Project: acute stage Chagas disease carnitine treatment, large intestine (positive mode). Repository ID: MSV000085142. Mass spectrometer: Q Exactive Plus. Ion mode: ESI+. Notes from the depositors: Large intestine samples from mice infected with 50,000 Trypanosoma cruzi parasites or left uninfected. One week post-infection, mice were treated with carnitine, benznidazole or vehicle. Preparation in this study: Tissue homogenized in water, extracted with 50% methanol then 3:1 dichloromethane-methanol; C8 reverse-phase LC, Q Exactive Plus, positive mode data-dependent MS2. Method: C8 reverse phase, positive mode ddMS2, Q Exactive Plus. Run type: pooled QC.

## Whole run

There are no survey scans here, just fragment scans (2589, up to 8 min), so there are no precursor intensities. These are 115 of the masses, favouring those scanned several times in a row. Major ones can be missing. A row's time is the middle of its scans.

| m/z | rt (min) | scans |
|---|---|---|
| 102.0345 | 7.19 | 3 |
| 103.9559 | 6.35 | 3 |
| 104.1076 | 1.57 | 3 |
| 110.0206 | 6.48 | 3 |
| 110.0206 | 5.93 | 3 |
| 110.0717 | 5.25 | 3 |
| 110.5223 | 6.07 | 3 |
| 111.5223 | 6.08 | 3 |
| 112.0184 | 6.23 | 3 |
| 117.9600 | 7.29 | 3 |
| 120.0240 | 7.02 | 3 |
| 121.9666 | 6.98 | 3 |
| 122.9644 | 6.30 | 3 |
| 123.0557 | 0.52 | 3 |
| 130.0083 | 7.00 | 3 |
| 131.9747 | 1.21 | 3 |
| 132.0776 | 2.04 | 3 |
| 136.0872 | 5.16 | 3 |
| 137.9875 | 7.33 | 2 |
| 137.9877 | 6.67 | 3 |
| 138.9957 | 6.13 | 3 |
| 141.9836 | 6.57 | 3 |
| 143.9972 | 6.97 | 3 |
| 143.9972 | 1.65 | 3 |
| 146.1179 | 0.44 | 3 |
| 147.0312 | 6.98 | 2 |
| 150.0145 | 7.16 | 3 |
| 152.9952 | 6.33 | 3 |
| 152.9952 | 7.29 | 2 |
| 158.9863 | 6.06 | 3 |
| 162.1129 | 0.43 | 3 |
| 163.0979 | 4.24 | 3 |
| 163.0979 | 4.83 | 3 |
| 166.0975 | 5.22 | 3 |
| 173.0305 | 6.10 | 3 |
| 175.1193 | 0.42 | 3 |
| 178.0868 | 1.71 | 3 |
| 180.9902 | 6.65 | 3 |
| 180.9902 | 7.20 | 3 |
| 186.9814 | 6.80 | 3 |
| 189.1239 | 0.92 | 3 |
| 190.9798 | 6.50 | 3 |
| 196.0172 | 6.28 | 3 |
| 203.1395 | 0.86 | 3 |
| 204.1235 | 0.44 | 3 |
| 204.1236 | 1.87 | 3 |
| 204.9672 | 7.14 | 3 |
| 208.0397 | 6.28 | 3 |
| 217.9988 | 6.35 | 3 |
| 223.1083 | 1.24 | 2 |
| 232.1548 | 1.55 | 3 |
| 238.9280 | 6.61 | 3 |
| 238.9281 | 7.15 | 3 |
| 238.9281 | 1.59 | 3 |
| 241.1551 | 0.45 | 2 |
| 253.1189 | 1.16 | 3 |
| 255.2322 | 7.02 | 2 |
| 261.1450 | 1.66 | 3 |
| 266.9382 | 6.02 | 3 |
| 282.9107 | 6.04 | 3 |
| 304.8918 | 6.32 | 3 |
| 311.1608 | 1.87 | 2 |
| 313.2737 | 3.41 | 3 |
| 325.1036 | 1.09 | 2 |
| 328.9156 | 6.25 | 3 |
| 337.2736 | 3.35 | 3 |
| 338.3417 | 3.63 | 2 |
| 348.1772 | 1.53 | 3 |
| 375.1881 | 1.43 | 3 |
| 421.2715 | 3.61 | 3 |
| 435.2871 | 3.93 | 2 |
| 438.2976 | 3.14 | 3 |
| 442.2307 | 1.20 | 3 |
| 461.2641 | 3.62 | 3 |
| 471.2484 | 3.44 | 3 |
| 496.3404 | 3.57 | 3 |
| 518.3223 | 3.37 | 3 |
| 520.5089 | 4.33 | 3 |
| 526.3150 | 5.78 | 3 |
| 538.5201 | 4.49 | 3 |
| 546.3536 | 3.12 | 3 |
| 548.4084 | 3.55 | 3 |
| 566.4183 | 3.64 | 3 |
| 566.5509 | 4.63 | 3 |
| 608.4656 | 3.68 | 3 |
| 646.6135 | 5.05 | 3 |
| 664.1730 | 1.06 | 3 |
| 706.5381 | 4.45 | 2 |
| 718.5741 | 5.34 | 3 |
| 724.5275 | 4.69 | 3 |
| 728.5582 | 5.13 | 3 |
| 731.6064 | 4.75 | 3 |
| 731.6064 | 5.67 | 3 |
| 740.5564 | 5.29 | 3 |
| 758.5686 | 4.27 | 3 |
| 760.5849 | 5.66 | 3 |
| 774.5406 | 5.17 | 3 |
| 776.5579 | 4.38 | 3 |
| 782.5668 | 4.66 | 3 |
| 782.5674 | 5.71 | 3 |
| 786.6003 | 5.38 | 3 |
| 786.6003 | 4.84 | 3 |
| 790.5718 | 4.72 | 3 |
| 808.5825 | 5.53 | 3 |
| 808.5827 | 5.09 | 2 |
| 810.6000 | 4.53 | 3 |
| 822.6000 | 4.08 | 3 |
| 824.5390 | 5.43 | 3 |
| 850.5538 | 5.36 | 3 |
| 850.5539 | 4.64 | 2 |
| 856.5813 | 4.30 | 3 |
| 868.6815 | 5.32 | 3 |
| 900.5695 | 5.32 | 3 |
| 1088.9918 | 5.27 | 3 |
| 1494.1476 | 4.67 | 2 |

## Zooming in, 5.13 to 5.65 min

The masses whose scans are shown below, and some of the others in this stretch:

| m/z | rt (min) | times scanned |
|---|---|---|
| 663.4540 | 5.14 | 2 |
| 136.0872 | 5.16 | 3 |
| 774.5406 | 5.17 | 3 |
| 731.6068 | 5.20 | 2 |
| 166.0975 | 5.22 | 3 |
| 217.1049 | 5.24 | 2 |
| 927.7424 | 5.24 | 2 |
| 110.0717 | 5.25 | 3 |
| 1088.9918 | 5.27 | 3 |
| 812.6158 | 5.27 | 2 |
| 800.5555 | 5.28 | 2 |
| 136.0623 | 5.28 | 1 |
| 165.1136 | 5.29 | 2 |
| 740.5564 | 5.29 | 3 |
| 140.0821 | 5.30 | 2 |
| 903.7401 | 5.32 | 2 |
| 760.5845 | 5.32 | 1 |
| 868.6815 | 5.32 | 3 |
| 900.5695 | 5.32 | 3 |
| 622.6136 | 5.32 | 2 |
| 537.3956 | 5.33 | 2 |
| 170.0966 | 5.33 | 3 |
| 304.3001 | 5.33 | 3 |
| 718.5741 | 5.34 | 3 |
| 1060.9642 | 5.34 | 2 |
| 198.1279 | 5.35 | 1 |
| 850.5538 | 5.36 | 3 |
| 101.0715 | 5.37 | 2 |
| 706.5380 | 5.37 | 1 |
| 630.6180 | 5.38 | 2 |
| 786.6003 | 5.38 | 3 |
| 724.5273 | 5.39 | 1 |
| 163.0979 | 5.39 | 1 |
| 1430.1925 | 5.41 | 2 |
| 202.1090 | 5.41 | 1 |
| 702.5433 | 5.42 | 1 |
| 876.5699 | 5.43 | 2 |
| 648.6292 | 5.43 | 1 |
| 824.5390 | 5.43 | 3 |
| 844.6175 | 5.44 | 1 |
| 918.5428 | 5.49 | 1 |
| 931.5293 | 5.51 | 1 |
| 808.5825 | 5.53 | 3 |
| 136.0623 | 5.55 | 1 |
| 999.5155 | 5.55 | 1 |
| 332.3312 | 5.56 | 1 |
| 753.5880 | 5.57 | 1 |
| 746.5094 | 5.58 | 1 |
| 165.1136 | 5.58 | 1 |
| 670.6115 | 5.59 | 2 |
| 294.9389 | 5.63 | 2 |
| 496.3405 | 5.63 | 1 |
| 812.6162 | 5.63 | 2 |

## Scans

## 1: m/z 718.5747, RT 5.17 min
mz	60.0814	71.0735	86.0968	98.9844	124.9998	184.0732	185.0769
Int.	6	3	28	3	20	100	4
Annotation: ether phosphatidylcholine; PC O-32:1; C40H80NO7P; [M+H]+. Only the total of carbons and double bonds is known.
Peaks:
  184.0732 C5H15NO4P+
  124.9998 C2H6O4P+
  86.0968 C5H12N+
  60.0814 C3H10N+

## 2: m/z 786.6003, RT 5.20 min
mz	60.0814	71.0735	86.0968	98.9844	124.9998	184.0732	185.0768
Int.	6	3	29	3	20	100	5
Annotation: Fragments are those of a phosphatidylcholine. Mass fits PC 36:2, C44H84NO8P, as [M+H]+.
Peaks:
  184.0732 C5H15NO4P+
  124.9998 C2H6O4P+
  86.0968 C5H12N+
  60.0814 C3H10N+

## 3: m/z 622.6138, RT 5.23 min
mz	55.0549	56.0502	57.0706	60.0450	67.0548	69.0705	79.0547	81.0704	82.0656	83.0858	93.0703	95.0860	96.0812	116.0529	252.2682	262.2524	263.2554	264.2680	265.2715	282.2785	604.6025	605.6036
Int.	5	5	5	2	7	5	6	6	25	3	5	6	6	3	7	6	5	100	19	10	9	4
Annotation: Lipid: Cer 18:1;O2/22:0 (C40H79NO3, [M+H]+).
Peaks:
  604.6025 C40H78NO2+ loss of H2O
  282.2785 C18H36NO+
  264.2680 C18H34N+
  262.2524 C18H32N+
  252.2682 C17H34N+
  96.0812 C6H10N+
  95.0860 C7H11+
  93.0703 C7H9+
  82.0656 C5H8N+
  81.0704 C6H9+
  79.0547 C6H7+
  69.0705 C5H9+
  67.0548 C5H7+
  57.0706 C4H9+
  56.0502 C3H6N+
  55.0549 C4H7+

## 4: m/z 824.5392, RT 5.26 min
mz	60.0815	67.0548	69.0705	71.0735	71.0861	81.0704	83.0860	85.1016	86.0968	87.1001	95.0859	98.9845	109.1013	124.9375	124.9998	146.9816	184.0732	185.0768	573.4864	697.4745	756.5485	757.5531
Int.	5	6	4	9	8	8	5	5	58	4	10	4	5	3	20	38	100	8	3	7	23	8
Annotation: Composition C43H80NNaO10P+; not identified further. Another ion of the same compound would help confirm this.
Peaks:
  146.9816 C2H5NaO4P+
  109.1013 C8H13+
  95.0859 C7H11+
  86.0968 C5H12N+
  85.1016 C6H13+
  83.0860 C6H11+
  81.0704 C6H9+
  71.0861 C5H11+
  69.0705 C5H9+
  67.0548 C5H7+
  60.0815 C3H10N+

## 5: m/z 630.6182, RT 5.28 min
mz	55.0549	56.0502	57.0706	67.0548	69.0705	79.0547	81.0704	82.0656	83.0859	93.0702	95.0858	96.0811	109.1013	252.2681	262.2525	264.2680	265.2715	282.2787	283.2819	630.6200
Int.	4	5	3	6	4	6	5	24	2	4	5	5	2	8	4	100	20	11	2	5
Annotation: Fragments are those of a ceramide. Mass fits Cer 18:1;O2/24:1, C42H81NO3, as [M+H-H2O]+. Double-bond positions are not determined.
Peaks:
  630.6200 C42H80NO2+ (precursor)
  282.2787 C18H36NO+
  264.2680 C18H34N+
  252.2681 C17H34N+
  96.0811 C6H10N+
  95.0858 C7H11+
  93.0702 C7H9+
  82.0656 C5H8N+
  81.0704 C6H9+
  79.0547 C6H7+
  67.0548 C5H7+
  56.0502 C3H6N+

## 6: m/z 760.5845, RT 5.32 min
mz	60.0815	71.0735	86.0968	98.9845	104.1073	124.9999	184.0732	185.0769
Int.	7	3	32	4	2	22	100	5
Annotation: phosphatidylcholine; PC 34:1; C42H82NO8P; [M+H]+.
Peaks:
  184.0732 C5H15NO4P+
  124.9999 C2H6O4P+
  86.0968 C5H12N+
  60.0815 C3H10N+

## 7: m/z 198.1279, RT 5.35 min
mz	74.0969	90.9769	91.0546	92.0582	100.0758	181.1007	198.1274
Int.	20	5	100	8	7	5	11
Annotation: Composition C14H16N+; not identified further. Class: Benzene and substituted derivatives.
Peaks:
  198.1274 C14H16N+ (precursor)
  181.1007 C14H13+ loss of NH3
  91.0546 C7H7+ loss of C7H9N

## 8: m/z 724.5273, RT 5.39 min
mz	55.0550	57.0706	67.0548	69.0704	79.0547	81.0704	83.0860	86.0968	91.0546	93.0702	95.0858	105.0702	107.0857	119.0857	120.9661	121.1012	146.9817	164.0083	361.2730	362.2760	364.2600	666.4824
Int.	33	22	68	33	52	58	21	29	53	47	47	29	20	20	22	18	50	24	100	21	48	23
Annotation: Composition C41H75NO7P+; not identified further. Class: Glycerophospholipids.
Peaks:
  364.2600 C18H39NO4P+
  361.2730 C23H37O3+
  121.1012 C9H13+
  119.0857 C9H11+
  107.0857 C8H11+
  105.0702 C8H9+
  95.0858 C7H11+
  93.0702 C7H9+
  91.0546 C7H7+
  86.0968 C5H12N+
  83.0860 C6H11+
  81.0704 C6H9+
  79.0547 C6H7+
  69.0704 C5H9+
  67.0548 C5H7+
  57.0706 C4H9+
  55.0550 C4H7+

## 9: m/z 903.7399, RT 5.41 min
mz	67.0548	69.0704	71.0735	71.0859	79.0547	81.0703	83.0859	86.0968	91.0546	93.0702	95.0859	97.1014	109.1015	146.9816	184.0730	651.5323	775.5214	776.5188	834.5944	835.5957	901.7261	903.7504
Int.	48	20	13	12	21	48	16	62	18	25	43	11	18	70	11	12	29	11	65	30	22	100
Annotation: Fragments with one fitting formula: 109.1015 C8H13+, 97.1014 C7H13+, 95.0859 C7H11+, 93.0702 C7H9+, 91.0546 C7H7+, 86.0968 C5H12N+, 83.0859 C6H11+, 81.0703 C6H9+, 79.0547 C6H7+, 71.0859 C5H11+, 69.0704 C5H9+, 67.0548 C5H7+. Commonly read as 91.0546 (benzyl or tropylium), though other structures fit.

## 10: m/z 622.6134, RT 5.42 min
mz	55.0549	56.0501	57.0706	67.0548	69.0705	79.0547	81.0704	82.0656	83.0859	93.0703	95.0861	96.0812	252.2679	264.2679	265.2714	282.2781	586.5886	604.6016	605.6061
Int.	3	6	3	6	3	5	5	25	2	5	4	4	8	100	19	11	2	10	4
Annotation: The fragments point to ceramide: Cer 18:1;O2/22:0, C40H79NO3, [M+H]+.
Peaks:
  604.6016 C40H78NO2+ loss of H2O
  264.2679 C18H34N+
  252.2679 C17H34N+
  96.0812 C6H10N+
  95.0861 C7H11+
  93.0703 C7H9+
  82.0656 C5H8N+
  81.0704 C6H9+
  79.0547 C6H7+
  67.0548 C5H7+
  56.0501 C3H6N+

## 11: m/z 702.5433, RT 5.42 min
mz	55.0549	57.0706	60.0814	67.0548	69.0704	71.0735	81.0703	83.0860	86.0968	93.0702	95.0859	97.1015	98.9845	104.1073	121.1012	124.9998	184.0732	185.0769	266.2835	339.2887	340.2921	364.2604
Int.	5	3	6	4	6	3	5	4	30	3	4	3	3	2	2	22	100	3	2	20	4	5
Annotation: Composition C39H77NO7P+; not identified further. Class: Glycerophospholipids.
Peaks:
  364.2604 C18H39NO4P+
  339.2887 C21H39O3+
  184.0732 C5H15NO4P+
  124.9998 C2H6O4P+
  95.0859 C7H11+
  86.0968 C5H12N+
  83.0860 C6H11+
  81.0703 C6H9+
  69.0704 C5H9+
  67.0548 C5H7+
  60.0814 C3H10N+
  55.0549 C4H7+

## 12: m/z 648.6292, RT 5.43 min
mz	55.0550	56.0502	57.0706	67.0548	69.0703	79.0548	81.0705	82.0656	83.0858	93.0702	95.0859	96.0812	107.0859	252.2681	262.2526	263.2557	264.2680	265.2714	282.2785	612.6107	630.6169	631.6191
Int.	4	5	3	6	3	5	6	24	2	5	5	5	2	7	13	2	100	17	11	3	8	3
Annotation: Comes out with scan 5, and together they fit one molecule, C42H81NO3, as [M+H-H2O]+ there and [M+H]+ here. Cer 18:1;O2/24:1, C42H81NO3, [M+H]+; ceramide by its class-specific fragments.
Peaks:
  630.6169 C42H80NO2+ loss of H2O
  282.2785 C18H36NO+
  264.2680 C18H34N+
  262.2526 C18H32N+
  252.2681 C17H34N+
  96.0812 C6H10N+
  95.0859 C7H11+
  93.0702 C7H9+
  82.0656 C5H8N+
  81.0705 C6H9+
  79.0548 C6H7+
  67.0548 C5H7+
  56.0502 C3H6N+
  55.0550 C4H7+

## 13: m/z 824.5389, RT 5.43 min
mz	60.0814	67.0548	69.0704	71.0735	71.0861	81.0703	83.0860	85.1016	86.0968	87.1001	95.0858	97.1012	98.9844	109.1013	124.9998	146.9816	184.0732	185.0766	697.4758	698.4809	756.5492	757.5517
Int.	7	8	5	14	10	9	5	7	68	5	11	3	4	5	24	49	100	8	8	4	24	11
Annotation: Ion formula probably C43H80NNaO10P+. Another ion of the same compound would help confirm this.
Peaks:
  146.9816 C2H5NaO4P+
  109.1013 C8H13+
  95.0858 C7H11+
  86.0968 C5H12N+
  85.1016 C6H13+
  83.0860 C6H11+
  81.0703 C6H9+
  71.0861 C5H11+
  69.0704 C5H9+
  67.0548 C5H7+
  60.0814 C3H10N+

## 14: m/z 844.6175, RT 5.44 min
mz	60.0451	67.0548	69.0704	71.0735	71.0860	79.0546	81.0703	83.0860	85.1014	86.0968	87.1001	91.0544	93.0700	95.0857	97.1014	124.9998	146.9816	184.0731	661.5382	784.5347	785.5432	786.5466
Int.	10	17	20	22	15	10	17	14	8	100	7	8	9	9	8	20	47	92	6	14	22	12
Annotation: Ion formula probably C48H88NNaO7P+. Another ion of the same compound would help confirm this.
Peaks:
  786.5466 C44H78NNaO7P+ loss of C4H10
  785.5432 C45H79NaO7P+ loss of C3H9N
  146.9816 C2H5NaO4P+
  97.1014 C7H13+
  95.0857 C7H11+
  93.0700 C7H9+
  91.0544 C7H7+
  86.0968 C5H12N+
  85.1014 C6H13+
  83.0860 C6H11+
  81.0703 C6H9+
  79.0546 C6H7+
  71.0860 C5H11+
  69.0704 C5H9+
  67.0548 C5H7+
  60.0451 C2H6NO+

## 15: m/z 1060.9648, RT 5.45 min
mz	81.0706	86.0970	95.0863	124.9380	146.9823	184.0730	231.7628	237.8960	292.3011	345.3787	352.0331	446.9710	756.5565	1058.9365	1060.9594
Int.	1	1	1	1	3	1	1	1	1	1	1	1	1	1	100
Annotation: Ion formula probably C68H127NNaO5+. Another ion of the same compound would help confirm this.

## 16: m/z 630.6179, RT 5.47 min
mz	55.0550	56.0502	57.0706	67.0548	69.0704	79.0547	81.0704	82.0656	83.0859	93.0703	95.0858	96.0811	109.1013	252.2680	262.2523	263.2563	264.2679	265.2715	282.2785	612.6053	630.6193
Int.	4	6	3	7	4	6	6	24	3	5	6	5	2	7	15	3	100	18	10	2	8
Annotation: ceramide; Cer 18:1;O2/24:1; C42H81NO3; [M+H-H2O]+.
Peaks:
  630.6193 C42H80NO2+ (precursor)
  282.2785 C18H36NO+
  264.2679 C18H34N+
  262.2523 C18H32N+
  252.2680 C17H34N+
  96.0811 C6H10N+
  95.0858 C7H11+
  93.0703 C7H9+
  82.0656 C5H8N+
  81.0704 C6H9+
  79.0547 C6H7+
  67.0548 C5H7+
  56.0502 C3H6N+
  55.0550 C4H7+

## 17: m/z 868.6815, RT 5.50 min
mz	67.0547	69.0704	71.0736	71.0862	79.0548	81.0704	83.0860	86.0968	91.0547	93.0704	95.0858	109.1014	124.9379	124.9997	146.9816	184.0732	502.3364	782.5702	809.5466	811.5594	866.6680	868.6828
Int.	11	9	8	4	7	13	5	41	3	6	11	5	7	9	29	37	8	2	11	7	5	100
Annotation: Likely formula C50H94NO8P ([M+H]+, ion C50H95NO8P+). A better scan would help confirm this.
Peaks:
  868.6828 C50H95NO8P+ (precursor)
  782.5702 C44H81NO8P+ loss of C6H14
  184.0732 C5H15NO4P+
  124.9997 C2H6O4P+
  109.1014 C8H13+
  95.0858 C7H11+
  93.0704 C7H9+
  91.0547 C7H7+
  86.0968 C5H12N+
  83.0860 C6H11+
  81.0704 C6H9+
  79.0548 C6H7+
  71.0862 C5H11+
  69.0704 C5H9+
  67.0547 C5H7+

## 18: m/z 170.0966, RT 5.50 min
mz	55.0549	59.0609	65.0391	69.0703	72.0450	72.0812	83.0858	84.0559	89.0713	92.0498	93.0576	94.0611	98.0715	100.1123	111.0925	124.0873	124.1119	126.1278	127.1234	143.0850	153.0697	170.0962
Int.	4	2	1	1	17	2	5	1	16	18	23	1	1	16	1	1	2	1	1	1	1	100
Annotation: Composition C12H12N+; not identified further.

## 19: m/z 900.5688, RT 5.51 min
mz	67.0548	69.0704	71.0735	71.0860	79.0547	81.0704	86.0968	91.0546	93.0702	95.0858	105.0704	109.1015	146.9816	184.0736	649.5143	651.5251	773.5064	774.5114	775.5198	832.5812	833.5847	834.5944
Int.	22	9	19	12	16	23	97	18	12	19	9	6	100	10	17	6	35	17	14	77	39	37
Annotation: Fragments with one fitting formula: 109.1015 C8H13+, 105.0704 C8H9+, 95.0858 C7H11+, 93.0702 C7H9+, 91.0546 C7H7+, 86.0968 C5H12N+, 81.0704 C6H9+, 79.0547 C6H7+, 71.0860 C5H11+, 69.0704 C5H9+, 67.0548 C5H7+. Commonly read as 91.0546 (benzyl or tropylium), though other structures fit.

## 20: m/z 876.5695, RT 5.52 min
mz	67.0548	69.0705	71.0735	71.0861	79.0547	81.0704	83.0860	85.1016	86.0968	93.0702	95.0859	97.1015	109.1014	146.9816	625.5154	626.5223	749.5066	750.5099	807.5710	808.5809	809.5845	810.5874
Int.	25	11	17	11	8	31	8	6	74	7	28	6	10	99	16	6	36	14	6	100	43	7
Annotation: Fragments with one fitting formula: 109.1014 C8H13+, 97.1015 C7H13+, 95.0859 C7H11+, 93.0702 C7H9+, 86.0968 C5H12N+, 85.1016 C6H13+, 83.0860 C6H11+, 81.0704 C6H9+, 79.0547 C6H7+, 71.0861 C5H11+, 69.0705 C5H9+, 67.0548 C5H7+.

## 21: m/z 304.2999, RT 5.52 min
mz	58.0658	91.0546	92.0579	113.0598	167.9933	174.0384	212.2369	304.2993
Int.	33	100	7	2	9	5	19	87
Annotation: [M]+ of C21H38N; a weak lead is Benzododecinium, CCCCCCCCCCCC[N+](C)(C)Cc1ccccc1 or something close to it. Class: Benzene and substituted derivatives.
Peaks:
  304.2993 C21H38N+ (precursor)
  212.2369 C14H30N+ loss of C7H8
  91.0546 C7H7+
  58.0658 C3H8N+

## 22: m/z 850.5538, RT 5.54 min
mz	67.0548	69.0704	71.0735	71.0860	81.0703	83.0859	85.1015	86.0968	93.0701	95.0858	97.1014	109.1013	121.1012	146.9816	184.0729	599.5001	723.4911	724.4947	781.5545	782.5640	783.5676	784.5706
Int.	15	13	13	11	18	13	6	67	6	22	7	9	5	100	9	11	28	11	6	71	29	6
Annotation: Fragments with one fitting formula: 121.1012 C9H13+, 109.1013 C8H13+, 97.1014 C7H13+, 95.0858 C7H11+, 93.0701 C7H9+, 86.0968 C5H12N+, 85.1015 C6H13+, 83.0859 C6H11+, 81.0703 C6H9+, 71.0860 C5H11+, 69.0704 C5H9+, 67.0548 C5H7+.

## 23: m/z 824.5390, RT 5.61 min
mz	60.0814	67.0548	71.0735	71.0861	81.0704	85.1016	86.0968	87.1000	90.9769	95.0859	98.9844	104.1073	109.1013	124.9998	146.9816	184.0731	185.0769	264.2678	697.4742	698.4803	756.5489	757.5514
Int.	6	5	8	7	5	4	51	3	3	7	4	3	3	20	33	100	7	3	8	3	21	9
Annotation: Ion formula probably C43H80NNaO10P+. Another ion of the same compound would help confirm this.
Peaks:
  146.9816 C2H5NaO4P+
  95.0859 C7H11+
  86.0968 C5H12N+
  81.0704 C6H9+
  71.0861 C5H11+
  67.0548 C5H7+
  60.0814 C3H10N+

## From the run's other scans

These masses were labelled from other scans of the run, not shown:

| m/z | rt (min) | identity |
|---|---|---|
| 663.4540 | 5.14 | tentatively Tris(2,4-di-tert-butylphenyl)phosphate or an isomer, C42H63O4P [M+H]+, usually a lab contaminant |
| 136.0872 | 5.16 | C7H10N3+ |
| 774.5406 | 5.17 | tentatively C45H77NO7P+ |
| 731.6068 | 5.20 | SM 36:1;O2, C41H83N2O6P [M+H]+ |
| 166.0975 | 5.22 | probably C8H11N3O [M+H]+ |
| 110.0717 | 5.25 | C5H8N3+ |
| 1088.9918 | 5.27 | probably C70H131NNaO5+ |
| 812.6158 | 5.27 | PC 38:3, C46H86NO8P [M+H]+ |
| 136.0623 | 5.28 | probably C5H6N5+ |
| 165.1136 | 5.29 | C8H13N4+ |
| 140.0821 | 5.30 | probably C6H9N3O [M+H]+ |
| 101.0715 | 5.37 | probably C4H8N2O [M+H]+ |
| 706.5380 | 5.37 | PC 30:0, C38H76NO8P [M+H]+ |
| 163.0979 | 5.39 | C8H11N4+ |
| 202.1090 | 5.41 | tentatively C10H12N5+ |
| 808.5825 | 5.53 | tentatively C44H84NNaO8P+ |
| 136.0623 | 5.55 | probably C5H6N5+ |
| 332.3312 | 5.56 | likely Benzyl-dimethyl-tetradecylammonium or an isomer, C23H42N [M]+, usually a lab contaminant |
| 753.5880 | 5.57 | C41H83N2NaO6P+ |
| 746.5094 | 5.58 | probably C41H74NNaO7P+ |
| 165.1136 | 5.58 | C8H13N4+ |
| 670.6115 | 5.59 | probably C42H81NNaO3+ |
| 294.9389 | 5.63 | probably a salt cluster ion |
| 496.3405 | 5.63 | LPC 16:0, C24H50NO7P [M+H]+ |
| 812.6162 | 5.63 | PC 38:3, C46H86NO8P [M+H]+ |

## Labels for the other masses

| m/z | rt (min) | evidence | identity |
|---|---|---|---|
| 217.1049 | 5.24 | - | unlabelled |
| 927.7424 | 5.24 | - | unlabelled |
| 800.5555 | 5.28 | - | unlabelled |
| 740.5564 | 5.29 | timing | probably [M+Na]+ of the molecule that gives 718.5741 (PC O-32:1) |
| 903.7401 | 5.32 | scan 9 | unlabelled |
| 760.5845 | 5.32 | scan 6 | PC 34:1, C42H82NO8P [M+H]+ |
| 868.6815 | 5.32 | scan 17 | probably C50H94NO8P [M+H]+ |
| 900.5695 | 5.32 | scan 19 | unlabelled |
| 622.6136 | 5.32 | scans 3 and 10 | Cer 18:1;O2/22:0, C40H79NO3 [M+H]+ |
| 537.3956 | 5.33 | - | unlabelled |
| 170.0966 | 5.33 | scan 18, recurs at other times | probably C12H12N+ (perhaps background, or a peak's tail) |
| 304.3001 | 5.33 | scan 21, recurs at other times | tentatively Benzododecinium or an isomer, C21H38N [M]+, usually a lab contaminant (perhaps background, or a peak's tail) |
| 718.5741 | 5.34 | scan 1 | PC O-32:1, C40H80NO7P [M+H]+ |
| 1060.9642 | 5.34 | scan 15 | tentatively C68H127NNaO5+ |
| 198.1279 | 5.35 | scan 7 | C14H16N+ |
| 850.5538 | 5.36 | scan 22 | unlabelled |
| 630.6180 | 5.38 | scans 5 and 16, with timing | probably [M+H-H2O]+ of the molecule that gives 648.6292 (Cer 18:1;O2/24:1) |
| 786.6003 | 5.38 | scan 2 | PC 36:2, C44H84NO8P [M+H]+ |
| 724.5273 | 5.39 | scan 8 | C41H75NO7P+ |
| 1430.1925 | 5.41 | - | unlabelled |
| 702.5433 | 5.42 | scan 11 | C39H77NO7P+ |
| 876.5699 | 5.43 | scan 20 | unlabelled |
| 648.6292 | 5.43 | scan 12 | Cer 18:1;O2/24:1, C42H81NO3 [M+H]+ |
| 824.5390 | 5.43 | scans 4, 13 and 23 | probably C43H80NNaO10P+ |
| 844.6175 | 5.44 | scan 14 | tentatively C48H88NNaO7P+ |
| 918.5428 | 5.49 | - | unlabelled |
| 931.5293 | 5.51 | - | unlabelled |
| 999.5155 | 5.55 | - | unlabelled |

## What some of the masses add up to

- At 5.34 min, 2 masses probably come from one molecule, PC O-32:1 (C40H80NO7P): 718.5741 [M+H]+ and 740.5564 [M+Na]+.
- At 5.43 min, 2 masses probably come from one molecule, Cer 18:1;O2/24:1 (C42H81NO3): 648.6292 [M+H]+ and 630.6180 [M+H-H2O]+.